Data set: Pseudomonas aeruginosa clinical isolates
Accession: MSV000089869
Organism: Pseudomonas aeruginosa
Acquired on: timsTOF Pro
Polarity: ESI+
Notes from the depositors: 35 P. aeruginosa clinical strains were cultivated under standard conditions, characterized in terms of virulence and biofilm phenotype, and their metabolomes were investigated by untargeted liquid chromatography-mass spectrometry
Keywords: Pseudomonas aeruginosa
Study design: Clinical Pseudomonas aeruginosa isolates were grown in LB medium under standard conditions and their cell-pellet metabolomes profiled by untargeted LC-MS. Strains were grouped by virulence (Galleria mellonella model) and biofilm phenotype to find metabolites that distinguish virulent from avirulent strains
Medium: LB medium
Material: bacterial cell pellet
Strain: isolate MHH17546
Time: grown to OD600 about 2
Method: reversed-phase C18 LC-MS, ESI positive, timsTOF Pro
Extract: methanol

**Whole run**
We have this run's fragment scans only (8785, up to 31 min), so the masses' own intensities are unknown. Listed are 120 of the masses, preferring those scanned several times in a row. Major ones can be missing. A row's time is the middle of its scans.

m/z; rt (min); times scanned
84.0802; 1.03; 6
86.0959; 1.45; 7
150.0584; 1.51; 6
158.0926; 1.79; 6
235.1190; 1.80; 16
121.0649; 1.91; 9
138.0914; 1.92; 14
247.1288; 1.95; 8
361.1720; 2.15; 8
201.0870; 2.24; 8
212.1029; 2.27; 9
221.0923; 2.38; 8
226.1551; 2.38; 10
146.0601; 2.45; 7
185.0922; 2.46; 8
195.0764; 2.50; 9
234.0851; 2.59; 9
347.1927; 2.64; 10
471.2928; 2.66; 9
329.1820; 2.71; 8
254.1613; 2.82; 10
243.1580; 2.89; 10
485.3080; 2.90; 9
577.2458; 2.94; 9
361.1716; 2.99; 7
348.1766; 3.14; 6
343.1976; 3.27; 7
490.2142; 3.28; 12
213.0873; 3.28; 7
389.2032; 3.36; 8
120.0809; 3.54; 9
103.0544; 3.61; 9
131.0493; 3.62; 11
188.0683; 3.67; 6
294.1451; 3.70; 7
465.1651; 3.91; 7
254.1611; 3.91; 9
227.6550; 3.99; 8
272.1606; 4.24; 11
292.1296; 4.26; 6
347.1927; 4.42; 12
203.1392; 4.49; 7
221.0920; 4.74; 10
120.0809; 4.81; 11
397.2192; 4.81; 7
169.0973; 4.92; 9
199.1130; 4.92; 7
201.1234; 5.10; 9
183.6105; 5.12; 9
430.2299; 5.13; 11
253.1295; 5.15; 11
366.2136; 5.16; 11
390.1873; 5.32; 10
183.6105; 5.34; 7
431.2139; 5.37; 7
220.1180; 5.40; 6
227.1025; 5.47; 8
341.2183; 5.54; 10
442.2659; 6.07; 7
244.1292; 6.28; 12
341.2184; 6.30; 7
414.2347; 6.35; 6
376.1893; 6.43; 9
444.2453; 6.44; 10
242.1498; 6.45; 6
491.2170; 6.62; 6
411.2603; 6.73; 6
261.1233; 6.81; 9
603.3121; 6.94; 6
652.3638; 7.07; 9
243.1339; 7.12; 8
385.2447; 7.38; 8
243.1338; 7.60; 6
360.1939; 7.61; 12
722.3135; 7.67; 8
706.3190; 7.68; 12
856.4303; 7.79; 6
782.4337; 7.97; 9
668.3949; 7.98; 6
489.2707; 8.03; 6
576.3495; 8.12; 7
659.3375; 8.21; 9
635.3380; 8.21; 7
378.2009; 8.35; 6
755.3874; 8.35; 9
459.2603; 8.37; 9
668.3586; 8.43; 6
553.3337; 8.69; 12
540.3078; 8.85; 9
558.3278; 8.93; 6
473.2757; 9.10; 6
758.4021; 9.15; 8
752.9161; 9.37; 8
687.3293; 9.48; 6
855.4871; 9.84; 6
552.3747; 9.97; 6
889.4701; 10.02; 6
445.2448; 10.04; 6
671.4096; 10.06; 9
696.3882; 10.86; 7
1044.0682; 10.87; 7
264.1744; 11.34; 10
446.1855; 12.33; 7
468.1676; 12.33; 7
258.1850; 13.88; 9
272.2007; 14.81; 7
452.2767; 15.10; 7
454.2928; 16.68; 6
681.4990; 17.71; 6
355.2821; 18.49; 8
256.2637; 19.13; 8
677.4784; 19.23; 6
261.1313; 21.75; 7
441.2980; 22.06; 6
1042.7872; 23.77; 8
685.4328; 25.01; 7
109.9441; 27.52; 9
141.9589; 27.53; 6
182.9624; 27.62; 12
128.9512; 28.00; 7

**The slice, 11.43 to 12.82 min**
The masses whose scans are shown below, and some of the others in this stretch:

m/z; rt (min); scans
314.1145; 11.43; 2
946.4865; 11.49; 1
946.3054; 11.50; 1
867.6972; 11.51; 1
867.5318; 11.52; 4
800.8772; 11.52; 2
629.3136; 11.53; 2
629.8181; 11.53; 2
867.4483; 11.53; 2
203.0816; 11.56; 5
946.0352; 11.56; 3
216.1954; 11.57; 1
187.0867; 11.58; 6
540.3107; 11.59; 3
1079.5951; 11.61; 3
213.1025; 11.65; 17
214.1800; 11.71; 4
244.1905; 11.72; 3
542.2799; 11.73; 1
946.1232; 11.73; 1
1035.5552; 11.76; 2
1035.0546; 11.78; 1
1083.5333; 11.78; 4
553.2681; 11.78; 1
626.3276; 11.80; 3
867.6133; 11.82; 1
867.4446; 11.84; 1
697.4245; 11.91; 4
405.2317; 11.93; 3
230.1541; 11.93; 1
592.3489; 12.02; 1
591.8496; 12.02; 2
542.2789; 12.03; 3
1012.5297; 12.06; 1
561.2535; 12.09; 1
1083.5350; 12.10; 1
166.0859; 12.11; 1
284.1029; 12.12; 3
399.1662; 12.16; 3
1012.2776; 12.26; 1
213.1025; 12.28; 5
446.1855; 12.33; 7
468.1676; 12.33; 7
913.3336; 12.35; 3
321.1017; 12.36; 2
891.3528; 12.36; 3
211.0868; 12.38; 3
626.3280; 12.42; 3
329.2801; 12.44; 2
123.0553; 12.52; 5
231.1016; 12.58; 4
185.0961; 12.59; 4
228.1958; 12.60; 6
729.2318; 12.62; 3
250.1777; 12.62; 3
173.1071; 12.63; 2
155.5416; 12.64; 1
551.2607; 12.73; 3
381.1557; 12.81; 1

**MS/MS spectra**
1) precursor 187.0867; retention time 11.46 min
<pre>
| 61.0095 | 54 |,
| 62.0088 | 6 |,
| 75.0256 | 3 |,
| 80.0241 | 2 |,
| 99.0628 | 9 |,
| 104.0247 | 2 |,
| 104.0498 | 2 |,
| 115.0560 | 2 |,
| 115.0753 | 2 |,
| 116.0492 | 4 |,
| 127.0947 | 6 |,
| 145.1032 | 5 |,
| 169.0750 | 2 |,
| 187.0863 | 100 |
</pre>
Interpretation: Tentative composition C11H11N2O+.

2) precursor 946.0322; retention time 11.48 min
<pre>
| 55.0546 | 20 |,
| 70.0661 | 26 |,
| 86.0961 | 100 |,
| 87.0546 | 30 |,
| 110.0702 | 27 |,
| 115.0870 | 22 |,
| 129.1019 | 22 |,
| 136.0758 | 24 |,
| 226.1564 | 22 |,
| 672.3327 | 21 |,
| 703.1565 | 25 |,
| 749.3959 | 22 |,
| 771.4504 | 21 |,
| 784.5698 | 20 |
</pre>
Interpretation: Low-mass fragments fit 136.0758 C8H10NO+, 129.1019 C6H13N2O+, 115.0870 C5H11N2O+, 86.0961 C5H12N+, 55.0546 C4H7+. Commonly read as 136.0758 (tyrosine immonium), 86.0961 (leucine or isoleucine immonium), though other structures fit. No formula scored well. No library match.

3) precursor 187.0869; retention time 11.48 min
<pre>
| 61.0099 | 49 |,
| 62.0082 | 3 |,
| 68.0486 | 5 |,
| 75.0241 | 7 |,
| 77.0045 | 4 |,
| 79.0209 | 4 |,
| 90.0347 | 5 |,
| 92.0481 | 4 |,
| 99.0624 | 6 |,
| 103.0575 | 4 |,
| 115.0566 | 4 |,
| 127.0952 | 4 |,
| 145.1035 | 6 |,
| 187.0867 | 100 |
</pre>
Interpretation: Tentative composition C11H11N2O+.

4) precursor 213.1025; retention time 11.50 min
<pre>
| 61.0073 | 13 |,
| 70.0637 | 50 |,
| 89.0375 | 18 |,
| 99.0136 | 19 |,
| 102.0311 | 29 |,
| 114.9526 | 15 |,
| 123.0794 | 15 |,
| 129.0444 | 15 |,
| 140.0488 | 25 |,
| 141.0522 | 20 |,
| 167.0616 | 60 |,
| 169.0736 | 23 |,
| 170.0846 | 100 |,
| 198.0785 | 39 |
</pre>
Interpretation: Ion C13H13N2O+, likely [M+H]+ of C13H12N2O; structure open.

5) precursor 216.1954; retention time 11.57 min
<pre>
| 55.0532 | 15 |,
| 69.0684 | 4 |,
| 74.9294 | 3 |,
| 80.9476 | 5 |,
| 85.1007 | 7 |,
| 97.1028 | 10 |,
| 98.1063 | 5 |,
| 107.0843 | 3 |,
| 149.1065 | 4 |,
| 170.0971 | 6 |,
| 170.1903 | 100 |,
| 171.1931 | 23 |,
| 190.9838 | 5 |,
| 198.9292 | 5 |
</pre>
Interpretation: Ion C12H26NO2+, likely [M+H]+ of C12H25NO2; structure open. A better scan would help confirm this.
Peak formulas, by exact mass: 85.1007 = C6H13+ | 170.1903 = C11H24N+ (CH2O2 lost)

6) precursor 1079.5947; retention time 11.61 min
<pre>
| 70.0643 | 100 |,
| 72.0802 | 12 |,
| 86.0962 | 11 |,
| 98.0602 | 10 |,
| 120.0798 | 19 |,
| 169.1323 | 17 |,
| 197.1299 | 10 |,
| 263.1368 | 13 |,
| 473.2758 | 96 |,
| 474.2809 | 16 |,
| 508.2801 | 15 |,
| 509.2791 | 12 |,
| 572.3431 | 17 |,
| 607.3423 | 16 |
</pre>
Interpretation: Low-mass fragments fit 98.0602 C5H8NO+, 86.0962 C5H12N+, 72.0802 C4H10N+. No formula scored well. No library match.

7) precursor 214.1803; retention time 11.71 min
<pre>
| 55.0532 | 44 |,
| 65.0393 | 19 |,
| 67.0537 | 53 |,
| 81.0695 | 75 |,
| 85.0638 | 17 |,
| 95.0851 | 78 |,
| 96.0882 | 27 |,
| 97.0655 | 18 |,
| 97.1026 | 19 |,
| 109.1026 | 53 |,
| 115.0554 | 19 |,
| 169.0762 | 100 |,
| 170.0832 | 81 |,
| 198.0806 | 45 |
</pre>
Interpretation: Tentative composition C12H24NO2+.

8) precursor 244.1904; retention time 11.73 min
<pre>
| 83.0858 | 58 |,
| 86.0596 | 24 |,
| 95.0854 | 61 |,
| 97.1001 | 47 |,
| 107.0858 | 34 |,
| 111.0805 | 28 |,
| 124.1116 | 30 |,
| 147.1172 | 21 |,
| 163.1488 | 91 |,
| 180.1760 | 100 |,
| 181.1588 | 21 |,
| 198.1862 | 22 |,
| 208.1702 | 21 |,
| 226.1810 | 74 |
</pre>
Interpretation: Ion C13H26NO3+, likely [M+H]+ of C13H25NO3; structure open.
Chance of each structure for C13H25NO3 [M+H]+: 13-amino-13-oxotridecanoic acid, NC(=O)CCCCCCCCCCCC(=O)O (in silico) (13%) | none of these (87%)
Peak formulas, by exact mass: 83.0858 = C6H11+ | 86.0596 = C4H8NO+ | 95.0854 = C7H11+ | 107.0858 = C8H11+ | 111.0805 = C7H11O+ | 124.1116 = C8H14N+ | 147.1172 = C11H15+ | 163.1488 = C12H19+ | 181.1588 = C12H21O+ (CH5NO2 lost) | 198.1862 = C12H24NO+ (CH2O2 lost) | 208.1702 = C13H22NO+ (2 H2O lost) | 226.1810 = C13H24NO2+ (H2O lost)

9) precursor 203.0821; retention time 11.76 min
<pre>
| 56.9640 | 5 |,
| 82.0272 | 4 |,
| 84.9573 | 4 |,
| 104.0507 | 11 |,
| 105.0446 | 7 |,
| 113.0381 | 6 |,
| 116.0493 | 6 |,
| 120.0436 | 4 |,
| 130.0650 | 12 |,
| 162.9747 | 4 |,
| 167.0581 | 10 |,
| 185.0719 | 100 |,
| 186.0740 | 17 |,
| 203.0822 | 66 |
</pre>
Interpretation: Likely Vasicinone, O=c1c2ccccc2nc2n1CCC2O (C11H10N2O2, [M+H]+). A better scan would help confirm this.
Chance of each structure for C11H10N2O2 [M+H]+: Vasicinone, O=c1c2ccccc2nc2n1CCC2O (81%) | none of these (19%)
Peak formulas, by exact mass: 105.0446 = C6H5N2+ (C5H6O2 lost) | 113.0381 = C9H5+ (C2H6N2O2 lost) | 116.0493 = C8H6N+ (C3H5NO2 lost) | 130.0650 = C9H8N+ (C2H3NO2 lost) | 185.0719 = C11H9N2O+ (H2O lost) | 203.0822 = C11H11N2O2+ precursor

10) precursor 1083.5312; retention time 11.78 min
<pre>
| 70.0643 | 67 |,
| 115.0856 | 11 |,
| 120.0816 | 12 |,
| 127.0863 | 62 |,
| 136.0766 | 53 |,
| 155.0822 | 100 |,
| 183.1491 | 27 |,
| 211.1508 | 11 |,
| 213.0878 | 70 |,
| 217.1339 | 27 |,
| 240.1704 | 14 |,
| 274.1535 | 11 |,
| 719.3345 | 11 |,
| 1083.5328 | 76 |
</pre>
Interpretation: Low-mass fragments fit 127.0863 C6H11N2O+. No formula scored well. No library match.

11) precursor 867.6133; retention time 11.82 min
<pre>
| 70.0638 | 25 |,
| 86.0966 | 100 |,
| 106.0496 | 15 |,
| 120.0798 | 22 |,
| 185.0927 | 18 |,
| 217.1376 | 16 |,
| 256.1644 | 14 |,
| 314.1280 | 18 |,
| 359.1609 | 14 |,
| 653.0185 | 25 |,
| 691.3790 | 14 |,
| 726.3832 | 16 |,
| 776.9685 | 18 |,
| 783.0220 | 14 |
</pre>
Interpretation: Low-mass fragments fit 106.0496 C3H8NO3+, 86.0966 C5H12N+. Commonly read as 86.0966 (leucine or isoleucine immonium), though other structures fit. No formula scored well. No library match.

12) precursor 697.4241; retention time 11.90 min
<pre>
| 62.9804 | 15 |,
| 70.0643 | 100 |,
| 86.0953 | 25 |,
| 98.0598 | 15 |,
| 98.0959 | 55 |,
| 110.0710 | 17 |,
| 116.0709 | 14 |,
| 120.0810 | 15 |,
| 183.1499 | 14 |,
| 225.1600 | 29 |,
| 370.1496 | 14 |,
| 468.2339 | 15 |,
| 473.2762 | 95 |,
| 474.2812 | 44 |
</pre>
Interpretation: Low-mass fragments fit 120.0810 C8H10N+, 116.0709 C5H10NO2+, 110.0710 C5H8N3+, 98.0959 C6H12N+, 98.0598 C5H8NO+. Commonly read as 110.0710 (histidine immonium), though other structures fit. No formula scored well. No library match.

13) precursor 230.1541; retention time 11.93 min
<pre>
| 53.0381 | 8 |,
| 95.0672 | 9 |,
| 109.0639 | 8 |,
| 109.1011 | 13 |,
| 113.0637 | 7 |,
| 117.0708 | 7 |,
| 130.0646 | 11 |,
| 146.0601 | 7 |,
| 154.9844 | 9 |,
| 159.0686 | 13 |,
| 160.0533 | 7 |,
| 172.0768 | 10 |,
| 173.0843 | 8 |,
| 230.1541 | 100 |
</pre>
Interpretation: Ion formula C15H20NO+; adduct and structure open.
Chance of each structure for C15H19NO [M+H]+: 2-(2,3-dimethylbutyl)quinoline-4-one, CC(C)C(C)Cc1cc(=O)c2ccccc2[nH]1 (6%) | 2-hexyl-1H-quinolin-4-one, CCCCCCc1cc(=O)c2ccccc2[nH]1 (in silico) (6%) | none of these (88%)
Peak formulas, by exact mass: 53.0381 = C4H5+ | 109.0639 = C7H9O+ | 109.1011 = C8H13+ | 117.0708 = C9H9+ | 130.0646 = C9H8N+ | 146.0601 = C9H8NO+ (C6H12 lost) | 159.0686 = C10H9NO+• | 173.0843 = C11H11NO+• | 230.1541 = C15H20NO+ precursor

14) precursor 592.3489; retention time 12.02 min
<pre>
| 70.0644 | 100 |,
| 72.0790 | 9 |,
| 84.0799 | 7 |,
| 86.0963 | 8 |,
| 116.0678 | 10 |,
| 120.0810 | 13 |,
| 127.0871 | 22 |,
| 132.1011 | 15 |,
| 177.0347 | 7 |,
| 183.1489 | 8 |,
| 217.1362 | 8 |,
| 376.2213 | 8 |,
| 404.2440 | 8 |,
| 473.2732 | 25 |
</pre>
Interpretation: Tentative composition C33H46N5O5+.
Peak formulas, by exact mass: 70.0644 = C4H8N+ | 84.0799 = C5H10N+ | 86.0963 = C5H12N+ | 120.0810 = C8H10N+ | 127.0871 = C6H11N2O+ | 132.1011 = C6H14NO2+ | 183.1489 = C10H19N2O+

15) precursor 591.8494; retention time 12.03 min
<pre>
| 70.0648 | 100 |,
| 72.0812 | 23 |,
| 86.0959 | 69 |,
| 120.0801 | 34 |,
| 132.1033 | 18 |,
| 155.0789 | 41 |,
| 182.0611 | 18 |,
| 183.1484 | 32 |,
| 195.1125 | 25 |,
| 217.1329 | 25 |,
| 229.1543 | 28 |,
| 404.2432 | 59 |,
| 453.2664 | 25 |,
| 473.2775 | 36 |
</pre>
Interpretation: Low-mass fragments fit 120.0801 C8H10N+, 86.0959 C5H12N+, 72.0812 C4H10N+, 70.0648 C4H8N+. Commonly read as 120.0801 (phenylalanine immonium), 86.0959 (leucine or isoleucine immonium), 70.0648 (proline immonium), though other structures fit. No formula scored well. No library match.

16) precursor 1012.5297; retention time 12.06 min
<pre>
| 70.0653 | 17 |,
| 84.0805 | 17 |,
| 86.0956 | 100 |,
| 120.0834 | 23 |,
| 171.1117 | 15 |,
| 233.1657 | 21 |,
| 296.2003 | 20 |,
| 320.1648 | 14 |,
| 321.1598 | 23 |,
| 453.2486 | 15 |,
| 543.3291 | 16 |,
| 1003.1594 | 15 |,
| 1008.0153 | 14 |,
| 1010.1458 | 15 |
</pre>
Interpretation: Low-mass fragments fit 84.0805 C5H10N+, 70.0653 C4H8N+. Commonly read as 84.0805 (lysine or pipecolate immonium), 70.0653 (proline immonium), though other structures fit. No formula scored well. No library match.

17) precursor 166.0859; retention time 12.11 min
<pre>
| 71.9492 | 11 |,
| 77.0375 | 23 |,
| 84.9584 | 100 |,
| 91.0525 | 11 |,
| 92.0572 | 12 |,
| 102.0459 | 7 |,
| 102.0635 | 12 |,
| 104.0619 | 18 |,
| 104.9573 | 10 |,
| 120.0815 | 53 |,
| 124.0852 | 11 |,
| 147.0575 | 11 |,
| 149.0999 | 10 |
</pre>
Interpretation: Ion C9H12NO2+, likely [M+H]+ of C9H11NO2; structure open. Much of the strong signal is not assigned to this ion.

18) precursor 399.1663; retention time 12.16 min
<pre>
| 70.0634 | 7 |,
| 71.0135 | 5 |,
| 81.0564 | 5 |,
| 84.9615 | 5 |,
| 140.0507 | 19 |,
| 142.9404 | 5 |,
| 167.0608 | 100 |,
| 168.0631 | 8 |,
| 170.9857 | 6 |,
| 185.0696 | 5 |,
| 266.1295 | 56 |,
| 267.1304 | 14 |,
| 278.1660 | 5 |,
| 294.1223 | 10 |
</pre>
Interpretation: Ion C20H23N4O5+, likely [M+H]+ of C20H22N4O5; structure open.
Chance of each structure for C20H22N4O5 [M+H]+: CC(C)C(NC(=O)c1cc2c(cn1)[nH]c1ccccc12)C(=O)NC(CO)C(=O)O (in silico) (21%) | none of these (79%)
Peak formulas, by exact mass: 71.0135 = C3H3O2+ | 167.0608 = C11H7N2+ | 266.1295 = C16H16N3O+ | 278.1660 = C18H20N3+ | 294.1223 = C14H18N2O5+•

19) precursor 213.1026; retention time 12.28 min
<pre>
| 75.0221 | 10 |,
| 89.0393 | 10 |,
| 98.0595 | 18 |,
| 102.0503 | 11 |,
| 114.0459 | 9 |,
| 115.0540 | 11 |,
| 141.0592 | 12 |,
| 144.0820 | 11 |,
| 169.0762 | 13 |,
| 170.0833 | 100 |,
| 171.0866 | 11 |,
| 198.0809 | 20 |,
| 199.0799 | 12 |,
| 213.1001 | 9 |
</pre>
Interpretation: Ion C13H13N2O+, likely [M+H]+ of C13H12N2O; structure open.
Chance of each structure for C13H12N2O [M+H]+: Harmine, COc1ccc2c(c1)[nH]c1c(C)nccc12 (26%) | 6-Methoxyharman, COc1ccc2[nH]c3c(C)nccc3c2c1 (9%) | none of these (65%)
Peak formulas, by exact mass: 89.0393 = C7H5+ | 98.0595 = C5H8NO+ | 115.0540 = C9H7+ (C4H6N2O lost) | 169.0762 = C11H9N2+ (C2H4O lost) | 170.0833 = C11H10N2+• | 213.1001 = C13H13N2O+ precursor

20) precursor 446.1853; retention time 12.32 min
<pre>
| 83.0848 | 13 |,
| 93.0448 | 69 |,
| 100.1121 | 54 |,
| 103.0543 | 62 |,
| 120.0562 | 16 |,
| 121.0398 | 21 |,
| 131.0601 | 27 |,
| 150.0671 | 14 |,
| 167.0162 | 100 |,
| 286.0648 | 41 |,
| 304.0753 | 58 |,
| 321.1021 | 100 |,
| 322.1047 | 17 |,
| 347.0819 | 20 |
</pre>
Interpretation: Ion C21H28N5O4S+, likely [M+H]+ of C21H27N5O4S; structure open. Class: Benzene and substituted derivatives.
Peak formulas, by exact mass: 83.0848 = C6H11+ | 93.0448 = C5H5N2+ | 100.1121 = C6H14N+ | 103.0543 = C8H7+ | 120.0562 = C6H6N3+ | 121.0398 = C6H5N2O+ | 131.0601 = C8H7N2+ | 150.0671 = C7H8N3O+ | 167.0162 = C8H7O2S+ | 286.0648 = C14H12N3O2S+ | 304.0753 = C14H14N3O3S+ | 321.1021 = C14H17N4O3S+ | 347.0819 = C15H15N4O4S+ (C6H13N lost)

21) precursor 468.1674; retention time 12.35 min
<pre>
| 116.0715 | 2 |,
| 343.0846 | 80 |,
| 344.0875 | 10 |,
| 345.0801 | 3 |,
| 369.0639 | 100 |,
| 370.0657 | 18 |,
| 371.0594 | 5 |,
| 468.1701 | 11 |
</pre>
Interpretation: Elutes with scan 20, and together they fit one molecule, C21H27N5O4S, as [M+H]+ there and [M+Na]+ here. The ion is then C21H27N5NaO4S+.
Peak formulas, by exact mass: 369.0639 = C15H14N4NaO4S+ (C6H13N lost) | 468.1701 = C21H27N5NaO4S+ precursor

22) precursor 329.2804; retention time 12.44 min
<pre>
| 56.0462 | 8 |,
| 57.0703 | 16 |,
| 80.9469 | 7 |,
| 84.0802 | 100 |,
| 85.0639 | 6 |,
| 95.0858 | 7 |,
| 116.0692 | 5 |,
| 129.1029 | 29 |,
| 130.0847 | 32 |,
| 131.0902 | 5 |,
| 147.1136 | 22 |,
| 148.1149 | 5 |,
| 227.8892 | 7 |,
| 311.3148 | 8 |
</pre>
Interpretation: Ion C18H37N2O3+, likely [M+H]+ of C18H36N2O3; structure open. A better scan would help confirm this.
Chance of each structure for C18H36N2O3 [M+H]+: Lauroyl Lysine, CCCCCCCCCCCC(=O)NCCCCC(N)C(=O)O (29%) | Lys-C12:0, CCCCCCCCCCCC(=O)NC(CCCCN)C(=O)O (8%) | none of these (63%)
Peak formulas, by exact mass: 57.0703 = C4H9+ | 84.0802 = C5H10N+ | 85.0639 = C5H9O+ | 95.0858 = C7H11+ | 129.1029 = C6H13N2O+ | 147.1136 = C6H15N2O2+

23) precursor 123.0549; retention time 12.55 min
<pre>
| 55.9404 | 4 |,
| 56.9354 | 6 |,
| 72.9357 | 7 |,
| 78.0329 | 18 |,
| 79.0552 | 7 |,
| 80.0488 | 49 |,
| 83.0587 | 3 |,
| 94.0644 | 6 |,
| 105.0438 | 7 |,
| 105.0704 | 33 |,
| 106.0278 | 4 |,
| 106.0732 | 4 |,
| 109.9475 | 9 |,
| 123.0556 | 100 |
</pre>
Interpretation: Likely Nicotinamide, NC(=O)c1cccnc1 (C6H6N2O, [M+H]+). A better scan would help confirm this.
Chance of each structure for C6H6N2O [M+H]+: Nicotinamide, NC(=O)c1cccnc1 (82%) | none of these (18%)
Peak formulas, by exact mass: 78.0329 = C5H4N+ (CH3NO lost) | 80.0488 = C5H6N+ (HNCO lost) | 105.0438 = C6H5N2+ (H2O lost) | 106.0278 = C6H4NO+ (NH3 lost) | 123.0556 = C6H7N2O+ precursor

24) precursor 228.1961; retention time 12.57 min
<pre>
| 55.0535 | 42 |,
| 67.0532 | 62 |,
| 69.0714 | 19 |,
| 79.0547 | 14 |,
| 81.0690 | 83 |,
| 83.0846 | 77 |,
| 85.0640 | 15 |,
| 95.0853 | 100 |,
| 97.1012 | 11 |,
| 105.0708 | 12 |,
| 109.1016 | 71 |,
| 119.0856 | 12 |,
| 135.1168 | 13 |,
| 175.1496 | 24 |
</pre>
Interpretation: Ion formula C13H26NO2+; adduct and structure open. A better scan would help confirm this.
Peak formulas, by exact mass: 55.0535 = C4H7+ | 79.0547 = C6H7+ | 81.0690 = C6H9+ | 83.0846 = C6H11+ | 85.0640 = C5H9O+ | 95.0853 = C7H11+ | 97.1012 = C7H13+ | 105.0708 = C8H9+ | 109.1016 = C8H13+ | 119.0856 = C9H11+ | 135.1168 = C10H15+

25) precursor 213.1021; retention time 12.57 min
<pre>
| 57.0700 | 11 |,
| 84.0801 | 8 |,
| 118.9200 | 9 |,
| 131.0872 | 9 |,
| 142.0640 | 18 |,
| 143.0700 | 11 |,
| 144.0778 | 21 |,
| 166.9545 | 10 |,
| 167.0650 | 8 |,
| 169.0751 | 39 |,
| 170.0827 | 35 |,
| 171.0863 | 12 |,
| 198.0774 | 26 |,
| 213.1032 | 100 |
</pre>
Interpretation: Tentatively Harmine, COc1ccc2c(c1)[nH]c1c(C)nccc12 or a related isomer (C13H12N2O, [M+H]+).

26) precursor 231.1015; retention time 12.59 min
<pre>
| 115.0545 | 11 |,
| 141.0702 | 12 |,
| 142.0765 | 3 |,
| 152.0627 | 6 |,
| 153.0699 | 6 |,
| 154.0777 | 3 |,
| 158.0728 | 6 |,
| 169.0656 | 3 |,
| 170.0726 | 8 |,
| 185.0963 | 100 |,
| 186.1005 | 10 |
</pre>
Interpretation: Ion C14H15O3+, likely [M+H]+ of C14H14O3; structure open.
Peak formulas, by exact mass: 115.0545 = C9H7+ | 141.0702 = C11H9+ (C3H6O3 lost) | 153.0699 = C12H9+ (C2H6O3 lost) | 185.0963 = C13H13O+ (CH2O2 lost)

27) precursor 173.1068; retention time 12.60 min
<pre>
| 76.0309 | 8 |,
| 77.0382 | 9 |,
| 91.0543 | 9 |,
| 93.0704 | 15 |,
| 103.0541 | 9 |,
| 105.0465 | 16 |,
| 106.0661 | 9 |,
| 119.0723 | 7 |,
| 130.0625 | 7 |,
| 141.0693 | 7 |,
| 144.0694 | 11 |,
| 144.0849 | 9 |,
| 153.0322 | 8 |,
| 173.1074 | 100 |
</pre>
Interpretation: Tentative composition C11H13N2+. A better scan would help confirm this.

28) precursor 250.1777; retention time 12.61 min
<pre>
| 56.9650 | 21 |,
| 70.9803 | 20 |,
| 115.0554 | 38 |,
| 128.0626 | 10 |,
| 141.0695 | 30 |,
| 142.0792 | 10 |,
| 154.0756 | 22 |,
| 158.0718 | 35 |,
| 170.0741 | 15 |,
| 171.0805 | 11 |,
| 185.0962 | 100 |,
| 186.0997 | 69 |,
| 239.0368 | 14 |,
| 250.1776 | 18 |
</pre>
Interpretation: Ion formula C13H25NNaO2+; adduct and structure open. This ion alone may not settle the call. Much of the strong signal is not assigned to this ion.

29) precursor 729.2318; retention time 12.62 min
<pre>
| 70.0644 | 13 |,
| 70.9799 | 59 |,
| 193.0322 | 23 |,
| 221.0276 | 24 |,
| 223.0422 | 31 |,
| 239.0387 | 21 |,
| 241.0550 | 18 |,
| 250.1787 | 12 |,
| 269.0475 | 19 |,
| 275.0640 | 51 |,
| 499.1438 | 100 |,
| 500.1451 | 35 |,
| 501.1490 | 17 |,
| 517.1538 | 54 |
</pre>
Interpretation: No formula scored well. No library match.

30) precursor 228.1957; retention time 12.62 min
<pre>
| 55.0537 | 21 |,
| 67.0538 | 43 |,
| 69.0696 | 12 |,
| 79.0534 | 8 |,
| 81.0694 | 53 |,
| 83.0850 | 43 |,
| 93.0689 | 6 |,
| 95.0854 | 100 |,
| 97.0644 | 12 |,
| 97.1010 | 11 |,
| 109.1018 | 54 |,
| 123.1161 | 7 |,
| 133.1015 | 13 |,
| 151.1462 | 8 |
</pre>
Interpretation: Ion formula C13H26NO2+; adduct and structure open.
Peak formulas, by exact mass: 55.0537 = C4H7+ | 67.0538 = C5H7+ | 69.0696 = C5H9+ | 79.0534 = C6H7+ | 81.0694 = C6H9+ | 83.0850 = C6H11+ | 93.0689 = C7H9+ | 95.0854 = C7H11+ | 97.0644 = C6H9O+ | 97.1010 = C7H13+ | 109.1018 = C8H13+ | 123.1161 = C9H15+ | 133.1015 = C10H13+

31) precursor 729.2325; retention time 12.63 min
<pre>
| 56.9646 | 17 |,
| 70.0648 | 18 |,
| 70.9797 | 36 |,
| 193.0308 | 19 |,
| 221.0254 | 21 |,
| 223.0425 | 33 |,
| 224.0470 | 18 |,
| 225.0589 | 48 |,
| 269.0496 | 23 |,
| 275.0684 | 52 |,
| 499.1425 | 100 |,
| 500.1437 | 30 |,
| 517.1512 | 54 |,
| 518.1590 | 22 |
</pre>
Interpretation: Low-mass fragments fit 70.0648 C4H8N+. Commonly read as 70.0648 (proline immonium), though other structures fit. No formula scored well. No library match.

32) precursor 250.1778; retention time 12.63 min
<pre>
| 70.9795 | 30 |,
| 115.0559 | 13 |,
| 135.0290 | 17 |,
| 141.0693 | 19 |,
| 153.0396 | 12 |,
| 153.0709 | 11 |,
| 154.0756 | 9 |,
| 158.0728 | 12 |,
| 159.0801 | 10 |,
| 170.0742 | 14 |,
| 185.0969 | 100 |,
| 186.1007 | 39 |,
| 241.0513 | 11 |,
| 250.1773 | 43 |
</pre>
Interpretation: Ion formula C13H25NNaO2+; adduct and structure open. This ion alone may not settle the call. Much of the strong signal is not assigned to this ion.

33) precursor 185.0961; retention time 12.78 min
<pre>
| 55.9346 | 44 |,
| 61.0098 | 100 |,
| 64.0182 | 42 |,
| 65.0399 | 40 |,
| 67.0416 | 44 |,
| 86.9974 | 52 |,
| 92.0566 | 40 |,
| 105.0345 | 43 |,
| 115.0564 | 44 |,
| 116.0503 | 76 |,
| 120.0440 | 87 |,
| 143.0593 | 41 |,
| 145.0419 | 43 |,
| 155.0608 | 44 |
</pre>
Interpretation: Ion formula C13H13O+; adduct and structure open. A better scan would help confirm this. Much of the strong signal is not assigned to this ion.

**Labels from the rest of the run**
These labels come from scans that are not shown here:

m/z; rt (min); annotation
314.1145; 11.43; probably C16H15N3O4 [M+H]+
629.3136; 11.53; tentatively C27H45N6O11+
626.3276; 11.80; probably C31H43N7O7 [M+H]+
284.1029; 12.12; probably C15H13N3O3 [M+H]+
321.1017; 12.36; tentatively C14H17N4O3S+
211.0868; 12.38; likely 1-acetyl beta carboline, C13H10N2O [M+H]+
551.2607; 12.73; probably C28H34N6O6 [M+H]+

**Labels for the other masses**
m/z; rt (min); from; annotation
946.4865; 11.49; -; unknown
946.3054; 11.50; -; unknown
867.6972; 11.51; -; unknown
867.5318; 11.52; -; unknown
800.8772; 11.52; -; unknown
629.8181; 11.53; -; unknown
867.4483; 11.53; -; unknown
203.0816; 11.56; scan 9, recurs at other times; likely Vasicinone, C11H10N2O2 [M+H]+ (perhaps background, or a peak's tail)
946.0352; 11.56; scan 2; unknown
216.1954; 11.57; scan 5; probably C12H25NO2 [M+H]+
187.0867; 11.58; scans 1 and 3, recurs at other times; tentatively C11H11N2O+ (perhaps background, or a peak's tail)
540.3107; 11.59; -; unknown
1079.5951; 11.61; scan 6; unknown
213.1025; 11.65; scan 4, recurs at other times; probably C13H12N2O [M+H]+ (perhaps background, or a peak's tail)
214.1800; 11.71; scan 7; tentatively C12H24NO2+
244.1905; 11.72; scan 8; probably C13H25NO3 [M+H]+
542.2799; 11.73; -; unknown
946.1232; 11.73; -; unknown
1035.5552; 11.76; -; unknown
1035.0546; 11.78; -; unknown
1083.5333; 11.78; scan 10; unknown
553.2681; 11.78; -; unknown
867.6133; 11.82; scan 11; unknown
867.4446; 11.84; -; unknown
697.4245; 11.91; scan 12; unknown
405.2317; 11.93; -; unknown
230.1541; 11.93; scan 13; C15H20NO+
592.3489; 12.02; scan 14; tentatively C33H46N5O5+
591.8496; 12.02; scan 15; unknown
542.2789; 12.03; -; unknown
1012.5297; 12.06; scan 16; unknown
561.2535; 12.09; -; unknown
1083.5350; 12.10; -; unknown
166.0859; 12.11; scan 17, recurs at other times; probably C9H11NO2 [M+H]+ (the spectrum may be mixed) (perhaps background, or a peak's tail)
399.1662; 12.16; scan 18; probably C20H22N4O5 [M+H]+
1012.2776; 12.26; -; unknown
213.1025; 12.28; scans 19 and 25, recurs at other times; tentatively Harmine or an isomer, C13H12N2O [M+H]+ (perhaps background, or a peak's tail)
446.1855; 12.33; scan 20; probably C21H27N5O4S [M+H]+
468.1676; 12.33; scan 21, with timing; probably [M+Na]+ of the molecule that gives 446.1855 (C21H27N5O4S)
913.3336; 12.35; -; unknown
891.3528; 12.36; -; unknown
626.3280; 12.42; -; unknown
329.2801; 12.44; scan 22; probably C18H36N2O3 [M+H]+
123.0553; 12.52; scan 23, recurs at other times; likely Nicotinamide, C6H6N2O [M+H]+ (perhaps background, or a peak's tail)
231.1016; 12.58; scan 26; probably C14H14O3 [M+H]+
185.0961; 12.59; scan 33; probably C13H13O+ (the spectrum may be mixed)
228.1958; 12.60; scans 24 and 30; probably C13H26NO2+
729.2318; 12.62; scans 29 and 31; unknown
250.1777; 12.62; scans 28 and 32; probably C13H25NNaO2+ (the spectrum may be mixed)
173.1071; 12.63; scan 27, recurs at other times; tentatively C11H13N2+ (perhaps background, or a peak's tail)
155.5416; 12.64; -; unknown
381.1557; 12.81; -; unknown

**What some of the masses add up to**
- At 12.33 min, 2 masses probably come from one molecule, C21H27N5O4S: 446.1855 [M+H]+ and 468.1676 [M+Na]+.